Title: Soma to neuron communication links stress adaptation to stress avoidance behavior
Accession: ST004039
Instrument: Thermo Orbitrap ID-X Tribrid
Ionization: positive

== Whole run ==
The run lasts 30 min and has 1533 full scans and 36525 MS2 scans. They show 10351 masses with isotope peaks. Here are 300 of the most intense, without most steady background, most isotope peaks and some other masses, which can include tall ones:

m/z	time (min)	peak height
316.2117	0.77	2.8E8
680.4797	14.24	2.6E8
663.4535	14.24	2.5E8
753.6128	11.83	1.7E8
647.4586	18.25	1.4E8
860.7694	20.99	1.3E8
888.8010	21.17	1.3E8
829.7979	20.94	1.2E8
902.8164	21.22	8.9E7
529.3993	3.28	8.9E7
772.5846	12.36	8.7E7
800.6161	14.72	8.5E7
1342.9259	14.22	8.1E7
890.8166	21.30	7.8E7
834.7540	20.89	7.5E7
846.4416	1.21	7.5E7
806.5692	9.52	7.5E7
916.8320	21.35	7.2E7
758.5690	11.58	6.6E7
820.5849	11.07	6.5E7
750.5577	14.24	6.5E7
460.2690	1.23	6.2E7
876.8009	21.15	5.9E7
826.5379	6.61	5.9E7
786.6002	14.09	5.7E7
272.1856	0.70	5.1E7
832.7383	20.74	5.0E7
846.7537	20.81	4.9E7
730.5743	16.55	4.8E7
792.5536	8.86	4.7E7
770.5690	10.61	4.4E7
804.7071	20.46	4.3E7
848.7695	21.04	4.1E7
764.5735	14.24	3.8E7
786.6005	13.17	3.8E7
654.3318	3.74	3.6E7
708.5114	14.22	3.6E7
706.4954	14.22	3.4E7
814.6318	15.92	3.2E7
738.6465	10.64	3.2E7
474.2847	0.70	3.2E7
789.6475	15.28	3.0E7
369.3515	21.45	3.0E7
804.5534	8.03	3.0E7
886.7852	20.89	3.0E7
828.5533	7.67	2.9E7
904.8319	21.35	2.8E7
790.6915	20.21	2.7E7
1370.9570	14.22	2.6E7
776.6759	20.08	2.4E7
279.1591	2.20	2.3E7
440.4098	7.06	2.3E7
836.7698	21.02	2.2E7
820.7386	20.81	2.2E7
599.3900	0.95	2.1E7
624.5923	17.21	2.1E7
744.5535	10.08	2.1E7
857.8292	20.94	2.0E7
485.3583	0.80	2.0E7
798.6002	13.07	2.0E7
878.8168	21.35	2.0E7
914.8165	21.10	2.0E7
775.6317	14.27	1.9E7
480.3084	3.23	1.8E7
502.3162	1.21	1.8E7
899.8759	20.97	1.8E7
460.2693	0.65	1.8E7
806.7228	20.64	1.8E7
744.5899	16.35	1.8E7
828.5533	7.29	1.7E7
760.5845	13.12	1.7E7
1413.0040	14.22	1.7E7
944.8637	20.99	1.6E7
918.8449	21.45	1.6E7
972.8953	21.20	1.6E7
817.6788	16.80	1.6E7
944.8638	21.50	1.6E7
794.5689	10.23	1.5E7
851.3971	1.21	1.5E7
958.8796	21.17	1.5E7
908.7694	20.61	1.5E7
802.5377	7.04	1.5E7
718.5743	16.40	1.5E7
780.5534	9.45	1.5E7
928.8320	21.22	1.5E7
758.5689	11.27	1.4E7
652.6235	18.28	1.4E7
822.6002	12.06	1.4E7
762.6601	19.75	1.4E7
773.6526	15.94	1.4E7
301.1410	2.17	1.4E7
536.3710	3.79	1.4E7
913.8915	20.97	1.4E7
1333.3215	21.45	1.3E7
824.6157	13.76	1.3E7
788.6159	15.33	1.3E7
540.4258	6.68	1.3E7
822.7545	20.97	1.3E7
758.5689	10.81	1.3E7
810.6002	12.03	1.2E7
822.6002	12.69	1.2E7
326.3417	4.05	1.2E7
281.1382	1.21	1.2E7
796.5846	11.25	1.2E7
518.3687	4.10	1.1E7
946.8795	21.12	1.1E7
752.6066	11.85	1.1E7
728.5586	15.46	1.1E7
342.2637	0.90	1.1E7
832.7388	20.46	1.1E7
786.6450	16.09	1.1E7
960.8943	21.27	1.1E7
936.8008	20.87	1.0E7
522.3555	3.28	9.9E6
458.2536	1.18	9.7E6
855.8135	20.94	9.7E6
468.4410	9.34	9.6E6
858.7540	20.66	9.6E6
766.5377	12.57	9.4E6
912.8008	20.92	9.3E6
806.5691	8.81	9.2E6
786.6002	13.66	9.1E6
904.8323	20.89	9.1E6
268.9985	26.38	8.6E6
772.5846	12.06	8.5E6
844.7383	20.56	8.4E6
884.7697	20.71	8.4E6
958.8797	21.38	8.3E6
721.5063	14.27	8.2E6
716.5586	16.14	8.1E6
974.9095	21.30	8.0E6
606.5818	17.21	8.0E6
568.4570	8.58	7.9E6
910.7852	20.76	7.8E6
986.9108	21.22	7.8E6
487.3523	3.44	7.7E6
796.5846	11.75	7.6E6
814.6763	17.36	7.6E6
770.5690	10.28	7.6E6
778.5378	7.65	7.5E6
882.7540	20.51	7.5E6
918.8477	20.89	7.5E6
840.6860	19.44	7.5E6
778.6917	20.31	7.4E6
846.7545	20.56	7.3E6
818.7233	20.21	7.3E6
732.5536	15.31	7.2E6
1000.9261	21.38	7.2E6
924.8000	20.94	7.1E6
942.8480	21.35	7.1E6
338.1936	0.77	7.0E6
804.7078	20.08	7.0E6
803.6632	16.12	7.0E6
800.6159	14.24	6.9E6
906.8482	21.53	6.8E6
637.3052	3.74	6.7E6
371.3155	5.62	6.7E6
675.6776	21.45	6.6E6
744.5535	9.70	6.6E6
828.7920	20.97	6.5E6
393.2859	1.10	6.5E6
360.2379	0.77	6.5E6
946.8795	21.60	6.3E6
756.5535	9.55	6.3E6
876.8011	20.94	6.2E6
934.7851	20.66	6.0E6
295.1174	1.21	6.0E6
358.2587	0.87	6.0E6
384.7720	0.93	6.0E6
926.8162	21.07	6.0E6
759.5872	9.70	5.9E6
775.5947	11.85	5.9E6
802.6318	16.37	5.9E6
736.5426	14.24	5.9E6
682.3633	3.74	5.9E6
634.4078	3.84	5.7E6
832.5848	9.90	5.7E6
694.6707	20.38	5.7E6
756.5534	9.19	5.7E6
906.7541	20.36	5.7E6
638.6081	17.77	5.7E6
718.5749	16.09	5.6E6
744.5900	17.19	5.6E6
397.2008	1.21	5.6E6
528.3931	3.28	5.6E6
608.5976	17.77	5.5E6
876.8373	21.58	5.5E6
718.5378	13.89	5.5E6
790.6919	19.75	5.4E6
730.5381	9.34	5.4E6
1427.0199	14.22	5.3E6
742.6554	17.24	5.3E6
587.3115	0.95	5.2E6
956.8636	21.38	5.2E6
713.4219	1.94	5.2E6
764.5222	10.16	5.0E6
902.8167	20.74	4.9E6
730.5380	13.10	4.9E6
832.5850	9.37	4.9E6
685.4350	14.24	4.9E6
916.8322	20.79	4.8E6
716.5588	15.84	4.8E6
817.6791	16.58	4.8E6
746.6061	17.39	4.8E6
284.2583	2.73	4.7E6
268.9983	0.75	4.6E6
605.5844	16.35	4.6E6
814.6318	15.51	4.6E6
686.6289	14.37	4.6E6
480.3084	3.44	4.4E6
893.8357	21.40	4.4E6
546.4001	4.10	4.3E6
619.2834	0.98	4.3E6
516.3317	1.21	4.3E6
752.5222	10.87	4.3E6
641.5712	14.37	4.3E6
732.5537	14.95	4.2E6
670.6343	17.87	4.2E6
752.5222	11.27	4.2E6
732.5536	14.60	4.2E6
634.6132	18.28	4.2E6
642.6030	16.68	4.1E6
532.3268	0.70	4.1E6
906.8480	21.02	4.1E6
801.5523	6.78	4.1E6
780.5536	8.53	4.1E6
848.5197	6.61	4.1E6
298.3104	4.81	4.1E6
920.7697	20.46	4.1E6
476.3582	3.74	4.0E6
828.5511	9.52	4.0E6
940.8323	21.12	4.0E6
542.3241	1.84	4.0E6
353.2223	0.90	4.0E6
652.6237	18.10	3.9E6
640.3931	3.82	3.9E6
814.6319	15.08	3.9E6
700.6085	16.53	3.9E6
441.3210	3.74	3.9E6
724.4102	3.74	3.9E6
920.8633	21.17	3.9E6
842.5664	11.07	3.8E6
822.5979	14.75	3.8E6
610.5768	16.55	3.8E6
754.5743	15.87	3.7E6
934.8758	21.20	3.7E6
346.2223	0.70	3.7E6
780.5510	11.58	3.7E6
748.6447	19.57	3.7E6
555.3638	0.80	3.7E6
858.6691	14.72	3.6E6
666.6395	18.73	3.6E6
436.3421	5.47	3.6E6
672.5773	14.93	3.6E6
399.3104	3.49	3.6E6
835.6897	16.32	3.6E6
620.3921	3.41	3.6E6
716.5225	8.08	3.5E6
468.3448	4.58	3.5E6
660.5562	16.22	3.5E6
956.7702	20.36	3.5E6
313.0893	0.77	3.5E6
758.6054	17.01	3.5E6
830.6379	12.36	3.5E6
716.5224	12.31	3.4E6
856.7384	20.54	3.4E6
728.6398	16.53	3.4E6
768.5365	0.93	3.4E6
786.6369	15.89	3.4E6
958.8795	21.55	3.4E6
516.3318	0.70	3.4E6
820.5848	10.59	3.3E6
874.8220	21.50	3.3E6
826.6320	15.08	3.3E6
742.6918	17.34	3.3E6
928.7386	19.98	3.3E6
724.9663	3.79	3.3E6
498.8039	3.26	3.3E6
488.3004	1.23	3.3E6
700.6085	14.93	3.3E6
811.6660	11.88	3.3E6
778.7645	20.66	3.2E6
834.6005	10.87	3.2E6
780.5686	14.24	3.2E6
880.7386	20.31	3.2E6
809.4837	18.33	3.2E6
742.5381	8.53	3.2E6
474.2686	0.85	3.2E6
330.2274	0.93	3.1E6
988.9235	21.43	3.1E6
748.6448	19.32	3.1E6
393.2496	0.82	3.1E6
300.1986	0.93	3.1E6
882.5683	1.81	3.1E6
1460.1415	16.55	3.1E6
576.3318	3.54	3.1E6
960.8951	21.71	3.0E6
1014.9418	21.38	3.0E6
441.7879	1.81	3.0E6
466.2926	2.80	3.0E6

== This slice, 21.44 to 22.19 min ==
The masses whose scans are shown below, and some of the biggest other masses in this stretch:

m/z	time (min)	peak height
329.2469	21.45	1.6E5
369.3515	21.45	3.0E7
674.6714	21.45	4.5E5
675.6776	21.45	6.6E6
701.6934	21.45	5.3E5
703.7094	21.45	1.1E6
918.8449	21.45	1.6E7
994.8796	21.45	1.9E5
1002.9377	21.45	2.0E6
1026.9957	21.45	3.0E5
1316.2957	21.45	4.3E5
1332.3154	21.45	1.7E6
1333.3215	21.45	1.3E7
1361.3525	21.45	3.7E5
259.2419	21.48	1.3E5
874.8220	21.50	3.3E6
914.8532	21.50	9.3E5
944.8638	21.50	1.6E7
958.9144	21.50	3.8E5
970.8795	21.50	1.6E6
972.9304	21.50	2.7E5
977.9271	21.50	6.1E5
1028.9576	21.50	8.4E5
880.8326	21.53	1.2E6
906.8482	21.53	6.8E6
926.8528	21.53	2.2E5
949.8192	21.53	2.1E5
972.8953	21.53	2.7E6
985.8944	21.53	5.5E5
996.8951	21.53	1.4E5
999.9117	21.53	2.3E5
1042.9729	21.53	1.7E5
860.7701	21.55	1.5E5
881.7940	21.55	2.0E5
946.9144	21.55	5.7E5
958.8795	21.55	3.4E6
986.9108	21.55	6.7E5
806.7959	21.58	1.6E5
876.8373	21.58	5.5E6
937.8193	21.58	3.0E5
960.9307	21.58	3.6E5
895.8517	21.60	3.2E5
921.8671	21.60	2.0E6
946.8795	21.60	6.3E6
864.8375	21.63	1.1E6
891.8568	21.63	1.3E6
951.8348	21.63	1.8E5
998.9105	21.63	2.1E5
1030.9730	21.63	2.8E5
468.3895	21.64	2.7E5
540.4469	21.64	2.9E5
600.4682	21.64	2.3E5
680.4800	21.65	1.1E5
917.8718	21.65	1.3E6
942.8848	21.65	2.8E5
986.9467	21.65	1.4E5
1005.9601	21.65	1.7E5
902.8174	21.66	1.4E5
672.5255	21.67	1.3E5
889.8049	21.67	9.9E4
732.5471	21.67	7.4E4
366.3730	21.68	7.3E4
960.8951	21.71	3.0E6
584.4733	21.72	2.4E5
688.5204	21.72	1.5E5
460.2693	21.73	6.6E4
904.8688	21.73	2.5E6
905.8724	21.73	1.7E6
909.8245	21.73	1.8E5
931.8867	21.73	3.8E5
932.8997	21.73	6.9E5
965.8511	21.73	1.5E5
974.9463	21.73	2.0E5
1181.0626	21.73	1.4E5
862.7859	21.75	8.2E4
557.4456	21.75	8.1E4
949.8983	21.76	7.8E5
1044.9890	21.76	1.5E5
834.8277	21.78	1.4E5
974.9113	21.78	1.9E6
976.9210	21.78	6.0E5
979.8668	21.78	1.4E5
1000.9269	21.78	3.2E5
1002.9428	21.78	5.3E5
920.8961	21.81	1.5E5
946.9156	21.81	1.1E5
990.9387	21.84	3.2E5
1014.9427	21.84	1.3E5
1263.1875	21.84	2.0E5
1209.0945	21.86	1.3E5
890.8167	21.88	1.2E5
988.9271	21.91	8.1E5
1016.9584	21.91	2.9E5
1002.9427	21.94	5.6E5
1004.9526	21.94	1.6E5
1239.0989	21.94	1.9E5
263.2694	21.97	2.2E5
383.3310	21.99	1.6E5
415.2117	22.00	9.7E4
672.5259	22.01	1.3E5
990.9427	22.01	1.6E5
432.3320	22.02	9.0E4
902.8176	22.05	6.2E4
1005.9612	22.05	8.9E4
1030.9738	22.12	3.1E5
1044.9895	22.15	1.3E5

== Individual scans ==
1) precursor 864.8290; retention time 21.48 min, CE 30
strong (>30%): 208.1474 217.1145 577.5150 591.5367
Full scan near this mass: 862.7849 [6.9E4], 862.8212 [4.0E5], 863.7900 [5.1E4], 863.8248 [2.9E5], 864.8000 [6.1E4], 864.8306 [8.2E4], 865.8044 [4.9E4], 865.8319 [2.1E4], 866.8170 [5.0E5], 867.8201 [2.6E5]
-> Ion formula probably C55H108NO5+. What was isolated is the M+2 isotope of that ion.

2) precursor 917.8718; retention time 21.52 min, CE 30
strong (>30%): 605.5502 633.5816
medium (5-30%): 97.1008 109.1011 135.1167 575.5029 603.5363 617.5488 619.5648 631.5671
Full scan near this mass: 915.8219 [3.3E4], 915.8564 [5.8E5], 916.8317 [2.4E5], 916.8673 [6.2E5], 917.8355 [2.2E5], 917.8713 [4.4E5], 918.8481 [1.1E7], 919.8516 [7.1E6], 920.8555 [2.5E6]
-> Ion formula probably C59H114NO5+.

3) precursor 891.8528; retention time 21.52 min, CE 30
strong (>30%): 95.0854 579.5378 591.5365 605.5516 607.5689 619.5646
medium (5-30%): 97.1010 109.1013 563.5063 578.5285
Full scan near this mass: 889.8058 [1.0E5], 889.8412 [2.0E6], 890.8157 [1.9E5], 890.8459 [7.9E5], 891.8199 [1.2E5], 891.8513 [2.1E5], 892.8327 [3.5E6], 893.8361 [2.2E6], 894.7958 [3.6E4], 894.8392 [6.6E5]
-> By mass alone: 109.1013 C8H13+, 97.1010 C7H13+, 95.0854 C7H11+.

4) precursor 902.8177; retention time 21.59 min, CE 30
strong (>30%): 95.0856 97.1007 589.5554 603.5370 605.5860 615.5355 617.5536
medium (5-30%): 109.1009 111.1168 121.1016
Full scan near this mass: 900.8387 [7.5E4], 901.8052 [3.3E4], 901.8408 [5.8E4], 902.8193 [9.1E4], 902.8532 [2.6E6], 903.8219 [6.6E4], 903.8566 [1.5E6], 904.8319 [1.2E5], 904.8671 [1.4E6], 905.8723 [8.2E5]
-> Ion C57H108NO6+, likely [M+NH4]+ of C57H104O6; structure open. Estimated probability 0.95. Likely class: Glycerolipids.
Peak formulas, by exact mass:
  95.0856 = C7H11+
  97.1007 = C7H13+
  109.1009 = C8H13+
  111.1168 = C8H15+
  121.1016 = C9H13+
  589.5554 = C39H73O3+
  605.5860 = C40H77O3+
  615.5355 = C40H71O4+

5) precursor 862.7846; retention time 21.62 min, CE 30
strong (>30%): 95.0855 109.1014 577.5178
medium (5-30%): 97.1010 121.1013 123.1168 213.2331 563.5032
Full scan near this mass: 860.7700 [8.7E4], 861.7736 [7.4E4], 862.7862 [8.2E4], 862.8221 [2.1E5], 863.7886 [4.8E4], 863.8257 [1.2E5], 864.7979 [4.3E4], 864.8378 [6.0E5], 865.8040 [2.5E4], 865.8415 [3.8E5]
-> Ion formula probably C54H104NO6+. The spectrum may be mixed.
Peak formulas, by exact mass:
  95.0855 = C7H11+
  97.1010 = C7H13+
  109.1014 = C8H13+
  121.1013 = C9H13+
  123.1168 = C9H15+
  563.5032 = C36H67O4+
  577.5178 = C37H69O4+

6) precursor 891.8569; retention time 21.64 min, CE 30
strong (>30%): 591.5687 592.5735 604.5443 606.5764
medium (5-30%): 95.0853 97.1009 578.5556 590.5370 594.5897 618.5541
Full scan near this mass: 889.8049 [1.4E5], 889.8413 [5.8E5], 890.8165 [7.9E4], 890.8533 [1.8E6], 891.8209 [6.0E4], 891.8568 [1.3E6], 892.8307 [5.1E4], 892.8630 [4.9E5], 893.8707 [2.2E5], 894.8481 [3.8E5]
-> Composition C57H112NO5+; not identified further. What was isolated is the M+1 isotope of that ion.

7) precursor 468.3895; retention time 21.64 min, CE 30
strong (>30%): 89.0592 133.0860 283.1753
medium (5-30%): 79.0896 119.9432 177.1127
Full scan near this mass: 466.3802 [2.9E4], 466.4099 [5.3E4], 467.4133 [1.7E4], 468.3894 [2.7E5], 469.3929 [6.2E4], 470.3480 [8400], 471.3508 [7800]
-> Ion C24H54NO7+, likely [M+NH4]+ of C24H50O7; structure open. Estimated probability 0.88. Likely class: Organooxygen compounds.
Chance of each structure for C24H50O7 [M+NH4]+:
  Hexaethylene glycol monododecyl ether, CCCCCCCCCCCCOCCOCCOCCOCCOCCOCCO 0.15
  CCCCCCCCCCC(C)OCCOCCOCCOCCOCCOCCO (in silico) 0.05
  CCCCCCCC(CCCC)OCCOCCOCCOCCOCCOCCO 0.04
  none of these 0.76
Peak formulas, by exact mass:
  283.1753 = C12H27O7+

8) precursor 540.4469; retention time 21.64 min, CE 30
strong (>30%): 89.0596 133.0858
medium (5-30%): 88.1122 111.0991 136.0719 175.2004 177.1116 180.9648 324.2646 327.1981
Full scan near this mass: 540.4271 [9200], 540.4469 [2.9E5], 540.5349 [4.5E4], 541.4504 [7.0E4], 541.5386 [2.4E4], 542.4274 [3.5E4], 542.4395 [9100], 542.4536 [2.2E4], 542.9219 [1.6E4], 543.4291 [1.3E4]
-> Tentatively CCCCCCCCCCCCCCOCCOCCOCCOCCOCCOCCOCCO or a related isomer (C28H58O8, [M+NH4]+). Estimated probability 0.57. Likely class: Organooxygen compounds.

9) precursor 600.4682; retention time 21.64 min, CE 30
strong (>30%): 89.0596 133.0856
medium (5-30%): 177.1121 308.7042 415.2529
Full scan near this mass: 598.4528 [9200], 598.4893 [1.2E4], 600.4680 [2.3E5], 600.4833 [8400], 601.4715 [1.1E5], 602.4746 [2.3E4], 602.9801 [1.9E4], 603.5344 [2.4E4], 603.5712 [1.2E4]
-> Likely Polidocanol, CCCCCCCCCCCCOCCOCCOCCOCCOCCOCCOCCOCCOCCO or a close isomer (C30H62O10, [M+NH4]+). Estimated probability 0.72. Likely class: Organooxygen compounds.
Peak formulas, by exact mass:
  89.0596 = C4H9O2+
  133.0856 = C6H13O3+
  177.1121 = C8H17O4+
  415.2529 = C18H39O10+

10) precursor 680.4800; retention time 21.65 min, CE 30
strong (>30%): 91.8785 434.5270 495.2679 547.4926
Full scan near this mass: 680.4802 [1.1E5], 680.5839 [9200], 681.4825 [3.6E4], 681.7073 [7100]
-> Ion formula probably C42H67NO4P+. A better scan would help confirm this.

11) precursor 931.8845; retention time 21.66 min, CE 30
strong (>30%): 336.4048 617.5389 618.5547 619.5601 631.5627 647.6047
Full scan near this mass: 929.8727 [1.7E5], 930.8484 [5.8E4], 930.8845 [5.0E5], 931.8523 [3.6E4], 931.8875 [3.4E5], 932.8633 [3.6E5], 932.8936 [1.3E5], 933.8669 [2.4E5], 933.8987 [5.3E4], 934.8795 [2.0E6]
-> Ion formula probably C60H116NO5+. What was isolated is the M+1 isotope of that ion.

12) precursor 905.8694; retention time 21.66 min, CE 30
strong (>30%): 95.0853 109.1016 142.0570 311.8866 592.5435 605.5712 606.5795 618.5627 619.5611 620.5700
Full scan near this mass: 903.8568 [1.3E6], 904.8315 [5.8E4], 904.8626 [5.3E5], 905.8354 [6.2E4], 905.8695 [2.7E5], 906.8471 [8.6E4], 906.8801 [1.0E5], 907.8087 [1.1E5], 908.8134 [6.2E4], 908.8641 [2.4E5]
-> Ion formula probably C58H114NO5+. What was isolated is the M+1 isotope of that ion.

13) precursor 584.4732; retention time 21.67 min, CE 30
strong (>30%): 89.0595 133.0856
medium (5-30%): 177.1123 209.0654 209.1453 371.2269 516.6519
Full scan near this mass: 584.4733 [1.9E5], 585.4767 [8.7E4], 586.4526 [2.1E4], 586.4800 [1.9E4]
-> Tentatively CCCCCCCCCCCCCCOCCOCCOCCOCCOCCOCCOCCOCCO or a related isomer (C30H62O9, [M+NH4]+). Estimated probability 0.60. Likely class: Organooxygen compounds.
Peak formulas, by exact mass:
  89.0595 = C4H9O2+
  133.0856 = C6H13O3+
  177.1123 = C8H17O4+
  209.0654 = C7H13O7+
  371.2269 = C16H35O9+

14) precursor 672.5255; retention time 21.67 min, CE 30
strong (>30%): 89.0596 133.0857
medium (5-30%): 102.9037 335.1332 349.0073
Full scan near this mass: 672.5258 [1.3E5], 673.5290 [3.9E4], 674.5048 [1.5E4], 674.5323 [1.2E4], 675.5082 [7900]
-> Ion C34H74NO11+, likely [M+NH4]+ of C34H70O11; structure open. Estimated probability 0.72.
Chance of each structure for C34H70O11 [M+NH4]+:
  CCCCCCCCCCCCCCOCCOCCOCCOCCOCCOCCOCCOCCOCCOCCO 0.18
  CCCCCCCOCCOCCOCCOCCOCCOCCOCCOCCOCCOCCOCCCCCCC 0.04
  CCCCCCCCOCCOCCOCCOCCOCCOCCOCCOCCOCCOCCOCCCCCC 0.04
  none of these 0.74
Peak formulas, by exact mass:
  89.0596 = C4H9O2+
  133.0857 = C6H13O3+

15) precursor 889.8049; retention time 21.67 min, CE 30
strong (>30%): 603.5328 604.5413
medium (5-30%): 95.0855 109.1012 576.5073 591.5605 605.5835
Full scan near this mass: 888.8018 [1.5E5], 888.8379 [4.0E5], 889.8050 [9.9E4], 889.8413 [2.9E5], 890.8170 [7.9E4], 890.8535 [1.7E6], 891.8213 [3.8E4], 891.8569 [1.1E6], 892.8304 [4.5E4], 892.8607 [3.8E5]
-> Ion formula probably C56H106NO6+. The spectrum may be mixed.

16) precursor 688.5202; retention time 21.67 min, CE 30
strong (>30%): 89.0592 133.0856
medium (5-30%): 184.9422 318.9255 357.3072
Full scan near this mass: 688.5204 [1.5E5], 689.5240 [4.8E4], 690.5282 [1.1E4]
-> Ion C34H74NO12+, likely [M+NH4]+ of C34H70O12; structure open. Estimated probability 0.72.
Chance of each structure for C34H70O12 [M+NH4]+:
  CCCCCCCCCCCCOCCOCCOCCOCCOCCOCCOCCOCCOCCOCCOCCO 0.18
  CCCCCCCOCCOCCOCCOCCOCCOCCOCCOCCOCCOCCOCCOCCCCC 0.04
  CCCCCCOCCOCCOCCOCCOCCOCCOCCOCCOCCOCCOCCOCCCCCC 0.03
  none of these 0.75
Peak formulas, by exact mass:
  89.0592 = C4H9O2+
  133.0856 = C6H13O3+

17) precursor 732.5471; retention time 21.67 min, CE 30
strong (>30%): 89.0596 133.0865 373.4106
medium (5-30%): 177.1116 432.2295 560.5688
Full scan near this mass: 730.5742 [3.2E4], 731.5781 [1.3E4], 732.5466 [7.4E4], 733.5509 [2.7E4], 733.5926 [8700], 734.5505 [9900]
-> Ion C36H78NO13+, likely [M+NH4]+ of C36H74O13; structure open. Estimated probability 0.75.
Chance of each structure for C36H74O13 [M+NH4]+:
  CCCCCCCCCCCCOCCOCCOCCOCCOCCOCCOCCOCCOCCOCCOCCOCCO 0.43
  CCCCCCCOCCOCCOCCOCCOCCOCCOCCOCCOCCOCCOCCOCCOCCCCC 0.07
  none of these 0.50
Peak formulas, by exact mass:
  89.0596 = C4H9O2+
  133.0865 = C6H13O3+
  177.1116 = C8H17O4+

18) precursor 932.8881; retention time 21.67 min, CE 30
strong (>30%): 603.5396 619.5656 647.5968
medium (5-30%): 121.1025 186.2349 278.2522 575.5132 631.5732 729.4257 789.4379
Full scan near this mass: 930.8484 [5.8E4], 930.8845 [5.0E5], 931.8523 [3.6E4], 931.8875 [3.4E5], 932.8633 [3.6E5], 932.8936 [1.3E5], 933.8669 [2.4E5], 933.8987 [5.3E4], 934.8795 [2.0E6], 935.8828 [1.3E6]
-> Ion formula probably C60H116NO5+. What was isolated is the M+2 isotope of that ion. The spectrum may be mixed.

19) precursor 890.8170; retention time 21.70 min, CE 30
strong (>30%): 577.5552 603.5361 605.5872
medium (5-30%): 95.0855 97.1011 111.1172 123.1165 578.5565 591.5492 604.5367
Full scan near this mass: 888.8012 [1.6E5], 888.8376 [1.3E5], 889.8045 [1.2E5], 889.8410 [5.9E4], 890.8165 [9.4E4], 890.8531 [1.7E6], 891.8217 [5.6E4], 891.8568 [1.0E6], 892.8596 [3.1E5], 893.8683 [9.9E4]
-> Ion C56H108NO6+, likely [M+NH4]+ of C56H104O6; structure open. Estimated probability 0.91. Likely class: Glycerolipids.
Peak formulas, by exact mass:
  95.0855 = C7H11+
  97.1011 = C7H13+
  111.1172 = C8H15+
  123.1165 = C9H15+
  577.5552 = C38H73O3+
  605.5872 = C40H77O3+

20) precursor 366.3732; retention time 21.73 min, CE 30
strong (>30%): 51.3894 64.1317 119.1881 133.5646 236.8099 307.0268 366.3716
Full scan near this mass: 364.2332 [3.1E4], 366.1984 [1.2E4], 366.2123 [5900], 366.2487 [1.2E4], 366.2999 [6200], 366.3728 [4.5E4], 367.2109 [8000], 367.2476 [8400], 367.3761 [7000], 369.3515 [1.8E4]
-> Ion formula probably C24H48NO+. A better scan would help confirm this. Some main peaks are unassigned, so the spectrum may be mixed.

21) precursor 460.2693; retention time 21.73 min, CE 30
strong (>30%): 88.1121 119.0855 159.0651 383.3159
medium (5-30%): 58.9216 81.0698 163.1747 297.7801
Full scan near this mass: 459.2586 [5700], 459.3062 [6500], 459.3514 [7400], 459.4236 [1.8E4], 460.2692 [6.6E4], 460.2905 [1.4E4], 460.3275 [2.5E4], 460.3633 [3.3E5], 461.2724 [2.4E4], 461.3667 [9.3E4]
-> By mass alone: 159.0651 C7H11O4+, 119.0855 C9H11+, 88.1121 C5H14N+, 81.0698 C6H9+. The spectrum may be mixed.

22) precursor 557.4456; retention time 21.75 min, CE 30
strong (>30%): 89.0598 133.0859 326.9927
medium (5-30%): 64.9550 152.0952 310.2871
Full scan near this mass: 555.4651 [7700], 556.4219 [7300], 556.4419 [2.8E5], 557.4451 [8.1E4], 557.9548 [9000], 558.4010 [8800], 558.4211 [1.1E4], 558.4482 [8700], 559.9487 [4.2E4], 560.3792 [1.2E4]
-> Likely Octaethylene glycol monododecyl ether, CCCCCCCCCCCCOCCOCCOCCOCCOCCOCCOCCOCCO or a close isomer (C28H58O9, [M+NH4]+). Estimated probability 0.70. Likely class: Organooxygen compounds. What was isolated is the M+1 isotope of that ion.

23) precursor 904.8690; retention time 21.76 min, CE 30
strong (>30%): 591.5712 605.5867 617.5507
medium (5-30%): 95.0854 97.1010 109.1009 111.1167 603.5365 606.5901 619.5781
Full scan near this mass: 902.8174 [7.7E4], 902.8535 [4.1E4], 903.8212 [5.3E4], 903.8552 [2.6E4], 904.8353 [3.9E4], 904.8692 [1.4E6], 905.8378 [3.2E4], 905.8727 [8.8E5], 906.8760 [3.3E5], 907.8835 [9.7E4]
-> Ion formula probably C58H114NO5+.
Peak formulas, by exact mass:
  95.0854 = C7H11+
  97.1010 = C7H13+
  109.1009 = C8H13+
  111.1167 = C8H15+
  591.5712 = C39H75O3+
  605.5867 = C40H77O3+

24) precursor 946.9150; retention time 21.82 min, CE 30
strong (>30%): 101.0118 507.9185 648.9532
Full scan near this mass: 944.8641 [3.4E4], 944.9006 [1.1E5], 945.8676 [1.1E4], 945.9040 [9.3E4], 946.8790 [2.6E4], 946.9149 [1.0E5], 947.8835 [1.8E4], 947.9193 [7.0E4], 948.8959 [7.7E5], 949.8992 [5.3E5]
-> Ion formula probably C61H120NO5+. A better scan would help confirm this. Some main peaks are unassigned, so the spectrum may be mixed.

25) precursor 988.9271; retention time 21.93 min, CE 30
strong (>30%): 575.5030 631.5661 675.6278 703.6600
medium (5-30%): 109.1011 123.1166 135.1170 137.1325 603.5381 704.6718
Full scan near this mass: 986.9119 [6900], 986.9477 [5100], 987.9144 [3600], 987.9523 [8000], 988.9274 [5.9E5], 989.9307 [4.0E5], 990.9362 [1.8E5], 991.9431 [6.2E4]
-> [M+NH4]+ of TG 60:2, C63H118O6 (rule-based lipid annotation).
Peak formulas, by exact mass:
  109.1011 = C8H13+
  123.1166 = C9H15+
  135.1170 = C10H15+
  137.1325 = C10H17+
  575.5030 = C37H67O4+
  631.5661 = C41H75O4+
  675.6278 = C44H83O4+
  703.6600 = C46H87O4+

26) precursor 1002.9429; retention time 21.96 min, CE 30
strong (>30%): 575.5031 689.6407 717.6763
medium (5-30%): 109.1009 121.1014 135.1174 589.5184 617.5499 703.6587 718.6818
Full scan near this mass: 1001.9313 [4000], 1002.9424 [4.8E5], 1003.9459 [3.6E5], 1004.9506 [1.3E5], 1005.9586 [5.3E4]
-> triacylglycerol; TG 61:2; C64H120O6; [M+NH4]+.
Peak formulas, by exact mass:
  109.1009 = C8H13+
  121.1014 = C9H13+
  135.1174 = C10H15+
  575.5031 = C37H67O4+
  589.5184 = C38H69O4+
  617.5499 = C40H73O4+
  703.6587 = C46H87O4+
  717.6763 = C47H89O4+

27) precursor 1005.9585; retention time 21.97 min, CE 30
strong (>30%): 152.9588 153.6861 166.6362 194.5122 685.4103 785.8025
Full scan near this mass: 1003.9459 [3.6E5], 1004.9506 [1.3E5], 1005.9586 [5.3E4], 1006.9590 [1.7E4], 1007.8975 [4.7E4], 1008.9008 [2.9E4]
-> Ion formula probably C64H126NO6+. What was isolated is the M+1 isotope of that ion.

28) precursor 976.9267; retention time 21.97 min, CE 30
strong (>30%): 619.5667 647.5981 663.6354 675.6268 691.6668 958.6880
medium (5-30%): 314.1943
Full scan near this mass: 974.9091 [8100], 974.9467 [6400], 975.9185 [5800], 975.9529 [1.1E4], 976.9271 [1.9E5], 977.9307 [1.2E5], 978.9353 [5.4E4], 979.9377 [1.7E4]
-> Ion C62H122NO6+, likely [M+NH4]+ of C62H118O6; structure open. Estimated probability 0.93. Likely class: Glycerolipids.
Peak formulas, by exact mass:
  619.5667 = C40H75O4+
  647.5981 = C42H79O4+
  675.6268 = C44H83O4+

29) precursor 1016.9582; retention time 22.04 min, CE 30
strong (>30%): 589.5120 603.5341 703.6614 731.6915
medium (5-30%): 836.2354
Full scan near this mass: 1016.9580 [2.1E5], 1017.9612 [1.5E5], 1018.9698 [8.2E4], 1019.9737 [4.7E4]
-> Lipid: TG 62:2 (C65H122O6, [M+NH4]+).
Peak formulas, by exact mass:
  603.5341 = C39H71O4+
  731.6915 = C48H91O4+

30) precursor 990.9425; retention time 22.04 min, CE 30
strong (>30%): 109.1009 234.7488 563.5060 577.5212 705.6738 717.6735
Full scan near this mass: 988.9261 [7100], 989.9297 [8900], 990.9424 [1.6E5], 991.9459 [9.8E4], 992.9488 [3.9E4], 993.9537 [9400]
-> Ion C63H124NO6+, likely [M+NH4]+ of C63H120O6; structure open. Estimated probability 0.97. Likely class: Glycerolipids.
Peak formulas, by exact mass:
  109.1009 = C8H13+
  705.6738 = C46H89O4+
  717.6735 = C47H89O4+

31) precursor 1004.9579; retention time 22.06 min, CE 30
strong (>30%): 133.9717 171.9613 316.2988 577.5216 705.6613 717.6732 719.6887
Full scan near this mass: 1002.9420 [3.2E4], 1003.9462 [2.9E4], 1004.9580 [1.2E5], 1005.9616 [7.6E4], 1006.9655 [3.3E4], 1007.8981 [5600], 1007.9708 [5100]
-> Composition C64H126NO6+; not identified further. Estimated probability 0.93. Likely class: Glycerolipids.
Peak formulas, by exact mass:
  316.2988 = C22H38N+
  717.6732 = C47H89O4+
  719.6887 = C47H91O4+

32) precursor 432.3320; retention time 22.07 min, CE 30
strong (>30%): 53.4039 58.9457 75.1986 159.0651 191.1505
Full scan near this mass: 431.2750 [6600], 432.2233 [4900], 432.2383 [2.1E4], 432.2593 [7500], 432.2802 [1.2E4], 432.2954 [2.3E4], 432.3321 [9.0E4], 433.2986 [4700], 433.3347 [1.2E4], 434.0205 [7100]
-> Composition C23H46NO6+; not identified further. A better scan would help confirm this. Some main peaks are unassigned, so the spectrum may be mixed.

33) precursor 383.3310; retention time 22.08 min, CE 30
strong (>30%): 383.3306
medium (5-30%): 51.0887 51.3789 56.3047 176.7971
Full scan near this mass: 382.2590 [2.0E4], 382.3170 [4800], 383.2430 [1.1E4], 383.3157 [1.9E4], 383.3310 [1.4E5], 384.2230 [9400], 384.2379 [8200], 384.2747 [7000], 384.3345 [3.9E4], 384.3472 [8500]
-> Ion formula probably C27H43O+. A better scan would help confirm this.

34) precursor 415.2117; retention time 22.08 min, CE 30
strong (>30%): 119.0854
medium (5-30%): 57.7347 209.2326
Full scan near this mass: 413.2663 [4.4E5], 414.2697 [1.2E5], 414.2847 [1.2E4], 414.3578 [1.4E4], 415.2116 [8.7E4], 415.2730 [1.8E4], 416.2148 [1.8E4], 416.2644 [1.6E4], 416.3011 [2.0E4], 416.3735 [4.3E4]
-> Ion formula probably C24H31O6+. A better scan would help confirm this. Estimated probability 0.88.
Chance of each structure for C24H32O7 [M+H-H2O]+:
  Schizandrin, COc1cc2c(c(OC)c1OC)-c1c(cc(OC)c(OC)c1OC)CC(C)(O)C(C)C2 0.21
  none of these 0.79
Peak formulas, by exact mass:
  119.0854 = C9H11+

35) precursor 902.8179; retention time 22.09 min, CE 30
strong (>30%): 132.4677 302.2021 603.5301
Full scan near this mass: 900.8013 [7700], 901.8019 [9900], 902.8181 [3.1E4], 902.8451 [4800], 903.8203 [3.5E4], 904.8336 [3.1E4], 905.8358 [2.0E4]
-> Composition C57H108NO6+; not identified further. A better scan would help confirm this.

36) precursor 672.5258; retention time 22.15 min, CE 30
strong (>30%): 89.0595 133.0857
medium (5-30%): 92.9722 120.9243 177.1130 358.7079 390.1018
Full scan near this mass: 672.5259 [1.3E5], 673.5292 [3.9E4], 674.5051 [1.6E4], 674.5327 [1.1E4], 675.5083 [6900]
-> Ion C34H74NO11+, likely [M+NH4]+ of C34H70O11; structure open. Estimated probability 0.78. Likely class: Organooxygen compounds. A better scan would help confirm this.
Chance of each structure for C34H70O11 [M+NH4]+:
  CCCCCCCCCCCCCCOCCOCCOCCOCCOCCOCCOCCOCCOCCOCCO 0.32
  none of these 0.68
Peak formulas, by exact mass:
  89.0595 = C4H9O2+
  133.0857 = C6H13O3+

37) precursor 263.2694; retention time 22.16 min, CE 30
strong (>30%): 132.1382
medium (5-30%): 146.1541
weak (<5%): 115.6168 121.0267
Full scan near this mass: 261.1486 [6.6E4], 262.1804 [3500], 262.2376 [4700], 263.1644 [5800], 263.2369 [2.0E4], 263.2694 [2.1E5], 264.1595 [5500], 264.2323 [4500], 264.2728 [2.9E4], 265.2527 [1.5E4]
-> Ion formula probably C14H35N2O2+. A better scan would help confirm this. Estimated probability 0.73.
Peak formulas, by exact mass:
  132.1382 = C7H18NO+
  146.1541 = C8H20NO+

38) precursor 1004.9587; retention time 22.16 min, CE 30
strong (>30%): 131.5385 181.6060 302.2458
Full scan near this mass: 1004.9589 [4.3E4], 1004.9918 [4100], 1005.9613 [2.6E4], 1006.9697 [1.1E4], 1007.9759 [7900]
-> Ion formula probably C64H126NO6+. A better scan would help confirm this. Some main peaks are unassigned, so the spectrum may be mixed.

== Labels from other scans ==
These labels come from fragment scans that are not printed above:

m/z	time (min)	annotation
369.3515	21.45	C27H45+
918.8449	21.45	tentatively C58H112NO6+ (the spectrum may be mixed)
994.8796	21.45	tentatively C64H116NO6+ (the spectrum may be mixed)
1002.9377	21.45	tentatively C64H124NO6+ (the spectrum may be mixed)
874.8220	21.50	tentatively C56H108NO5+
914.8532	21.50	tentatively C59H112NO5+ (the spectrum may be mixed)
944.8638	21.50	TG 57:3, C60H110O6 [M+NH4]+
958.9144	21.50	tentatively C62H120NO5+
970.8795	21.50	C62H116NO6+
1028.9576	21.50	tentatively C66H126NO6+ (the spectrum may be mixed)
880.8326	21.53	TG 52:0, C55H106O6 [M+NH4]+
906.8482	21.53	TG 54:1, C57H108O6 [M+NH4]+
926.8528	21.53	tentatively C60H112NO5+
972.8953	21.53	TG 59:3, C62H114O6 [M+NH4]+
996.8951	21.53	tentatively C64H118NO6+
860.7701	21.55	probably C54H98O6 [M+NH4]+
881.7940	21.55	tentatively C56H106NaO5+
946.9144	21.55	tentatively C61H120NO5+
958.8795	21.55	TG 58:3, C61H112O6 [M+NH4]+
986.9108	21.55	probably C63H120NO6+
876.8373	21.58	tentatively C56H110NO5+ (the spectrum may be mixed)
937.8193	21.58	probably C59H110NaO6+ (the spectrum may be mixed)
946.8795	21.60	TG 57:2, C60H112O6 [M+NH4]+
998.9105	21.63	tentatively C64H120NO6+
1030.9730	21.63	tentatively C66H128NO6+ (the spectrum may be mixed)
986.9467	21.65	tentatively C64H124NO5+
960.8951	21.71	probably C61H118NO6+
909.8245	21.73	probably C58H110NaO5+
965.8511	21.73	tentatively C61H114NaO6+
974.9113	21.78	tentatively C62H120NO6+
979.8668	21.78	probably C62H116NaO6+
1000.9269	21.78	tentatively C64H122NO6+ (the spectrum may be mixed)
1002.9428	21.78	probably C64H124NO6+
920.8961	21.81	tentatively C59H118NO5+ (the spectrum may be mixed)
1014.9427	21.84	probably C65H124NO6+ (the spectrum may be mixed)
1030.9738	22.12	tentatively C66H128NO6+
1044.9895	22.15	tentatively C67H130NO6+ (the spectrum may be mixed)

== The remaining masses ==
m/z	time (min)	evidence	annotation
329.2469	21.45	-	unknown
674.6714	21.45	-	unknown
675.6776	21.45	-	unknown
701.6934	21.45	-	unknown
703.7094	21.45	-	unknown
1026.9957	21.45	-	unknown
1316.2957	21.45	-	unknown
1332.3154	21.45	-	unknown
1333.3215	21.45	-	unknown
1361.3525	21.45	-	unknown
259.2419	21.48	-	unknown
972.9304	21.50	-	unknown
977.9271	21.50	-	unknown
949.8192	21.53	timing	probably [M+Na]+ of the molecule that gives 944.8638 (TG 57:3)
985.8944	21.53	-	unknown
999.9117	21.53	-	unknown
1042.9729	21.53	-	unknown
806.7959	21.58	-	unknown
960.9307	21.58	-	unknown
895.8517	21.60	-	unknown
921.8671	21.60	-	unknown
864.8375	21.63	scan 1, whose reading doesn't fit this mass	unknown
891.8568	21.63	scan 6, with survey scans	probably an isotope peak of 890.8532
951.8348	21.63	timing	probably [M+Na]+ of the molecule that gives 946.8795 (TG 57:2)
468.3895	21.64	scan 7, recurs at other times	probably C24H50O7 [M+NH4]+ (perhaps background, or a peak's tail)
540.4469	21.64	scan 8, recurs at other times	tentatively CCCCCCCCCCCCCCOCCOCCOCCOCCOCCOCCOCCO or an isomer, C28H58O8 [M+NH4]+, usually a lab contaminant (perhaps background, or a peak's tail)
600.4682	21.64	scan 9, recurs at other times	likely Polidocanol or an isomer, C30H62O10 [M+NH4]+, usually a lab contaminant (perhaps background, or a peak's tail)
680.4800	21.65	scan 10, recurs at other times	tentatively C42H67NO4P+ (perhaps background, or a peak's tail)
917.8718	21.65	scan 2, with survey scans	probably an isotope peak of 916.8688
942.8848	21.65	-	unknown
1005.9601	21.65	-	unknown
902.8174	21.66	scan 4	probably C57H104O6 [M+NH4]+
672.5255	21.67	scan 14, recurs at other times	probably C34H70O11 [M+NH4]+ (perhaps background, or a peak's tail)
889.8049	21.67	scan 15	perhaps an isotope peak of C56H106NO6+
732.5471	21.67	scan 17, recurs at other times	probably C36H74O13 [M+NH4]+ (perhaps background, or a peak's tail)
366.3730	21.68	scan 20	tentatively C24H48NO+ (the spectrum may be mixed)
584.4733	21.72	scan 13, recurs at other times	tentatively CCCCCCCCCCCCCCOCCOCCOCCOCCOCCOCCOCCOCCO or an isomer, C30H62O9 [M+NH4]+, usually a lab contaminant (perhaps background, or a peak's tail)
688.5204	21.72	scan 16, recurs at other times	probably C34H70O12 [M+NH4]+ (perhaps background, or a peak's tail)
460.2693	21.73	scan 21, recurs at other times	unknown (perhaps background, or a peak's tail)
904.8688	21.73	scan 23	tentatively C58H114NO5+
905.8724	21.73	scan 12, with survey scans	probably an isotope peak of 904.8688
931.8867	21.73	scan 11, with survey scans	probably an isotope peak of 930.8840
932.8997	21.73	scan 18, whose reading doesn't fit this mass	unknown
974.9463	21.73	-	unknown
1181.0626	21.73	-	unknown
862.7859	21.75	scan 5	tentatively C54H104NO6+ (the spectrum may be mixed)
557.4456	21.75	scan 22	perhaps an isotope peak of C28H62NO9+
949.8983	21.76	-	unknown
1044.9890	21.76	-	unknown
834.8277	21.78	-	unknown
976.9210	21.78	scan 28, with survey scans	probably an isotope peak of 974.9113, and not the ion that its scan alone suggests
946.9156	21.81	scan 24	tentatively C61H120NO5+ (the spectrum may be mixed)
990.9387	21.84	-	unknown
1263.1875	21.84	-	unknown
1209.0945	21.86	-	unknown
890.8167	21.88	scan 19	probably C56H104O6 [M+NH4]+
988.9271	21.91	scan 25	TG 60:2, C63H118O6 [M+NH4]+
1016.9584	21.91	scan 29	TG 62:2, C65H122O6 [M+NH4]+
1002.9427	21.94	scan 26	TG 61:2, C64H120O6 [M+NH4]+
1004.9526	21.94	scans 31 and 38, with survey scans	probably an isotope peak of 1002.9427, and not the ion that its scan alone suggests
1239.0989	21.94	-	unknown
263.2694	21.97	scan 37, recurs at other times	tentatively C14H35N2O2+ (perhaps background, or a peak's tail)
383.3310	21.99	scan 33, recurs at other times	tentatively C27H43O+ (perhaps background, or a peak's tail)
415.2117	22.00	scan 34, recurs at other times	tentatively C24H31O6+ (perhaps background, or a peak's tail)
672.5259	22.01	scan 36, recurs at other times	probably C34H70O11 [M+NH4]+ (perhaps background, or a peak's tail)
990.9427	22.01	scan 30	probably C63H120O6 [M+NH4]+
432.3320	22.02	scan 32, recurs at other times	probably C23H46NO6+ (the spectrum may be mixed) (perhaps background, or a peak's tail)
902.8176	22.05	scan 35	probably C57H108NO6+
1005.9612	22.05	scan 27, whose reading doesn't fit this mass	unknown

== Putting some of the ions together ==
- At 21.50 min, 2 masses probably come from one molecule, TG 57:3 (C60H110O6): 944.8638 [M+NH4]+ and 949.8192 [M+Na]+.
- At 21.60 min, 2 masses probably come from one molecule, TG 57:2 (C60H112O6): 946.8795 [M+NH4]+ and 951.8348 [M+Na]+.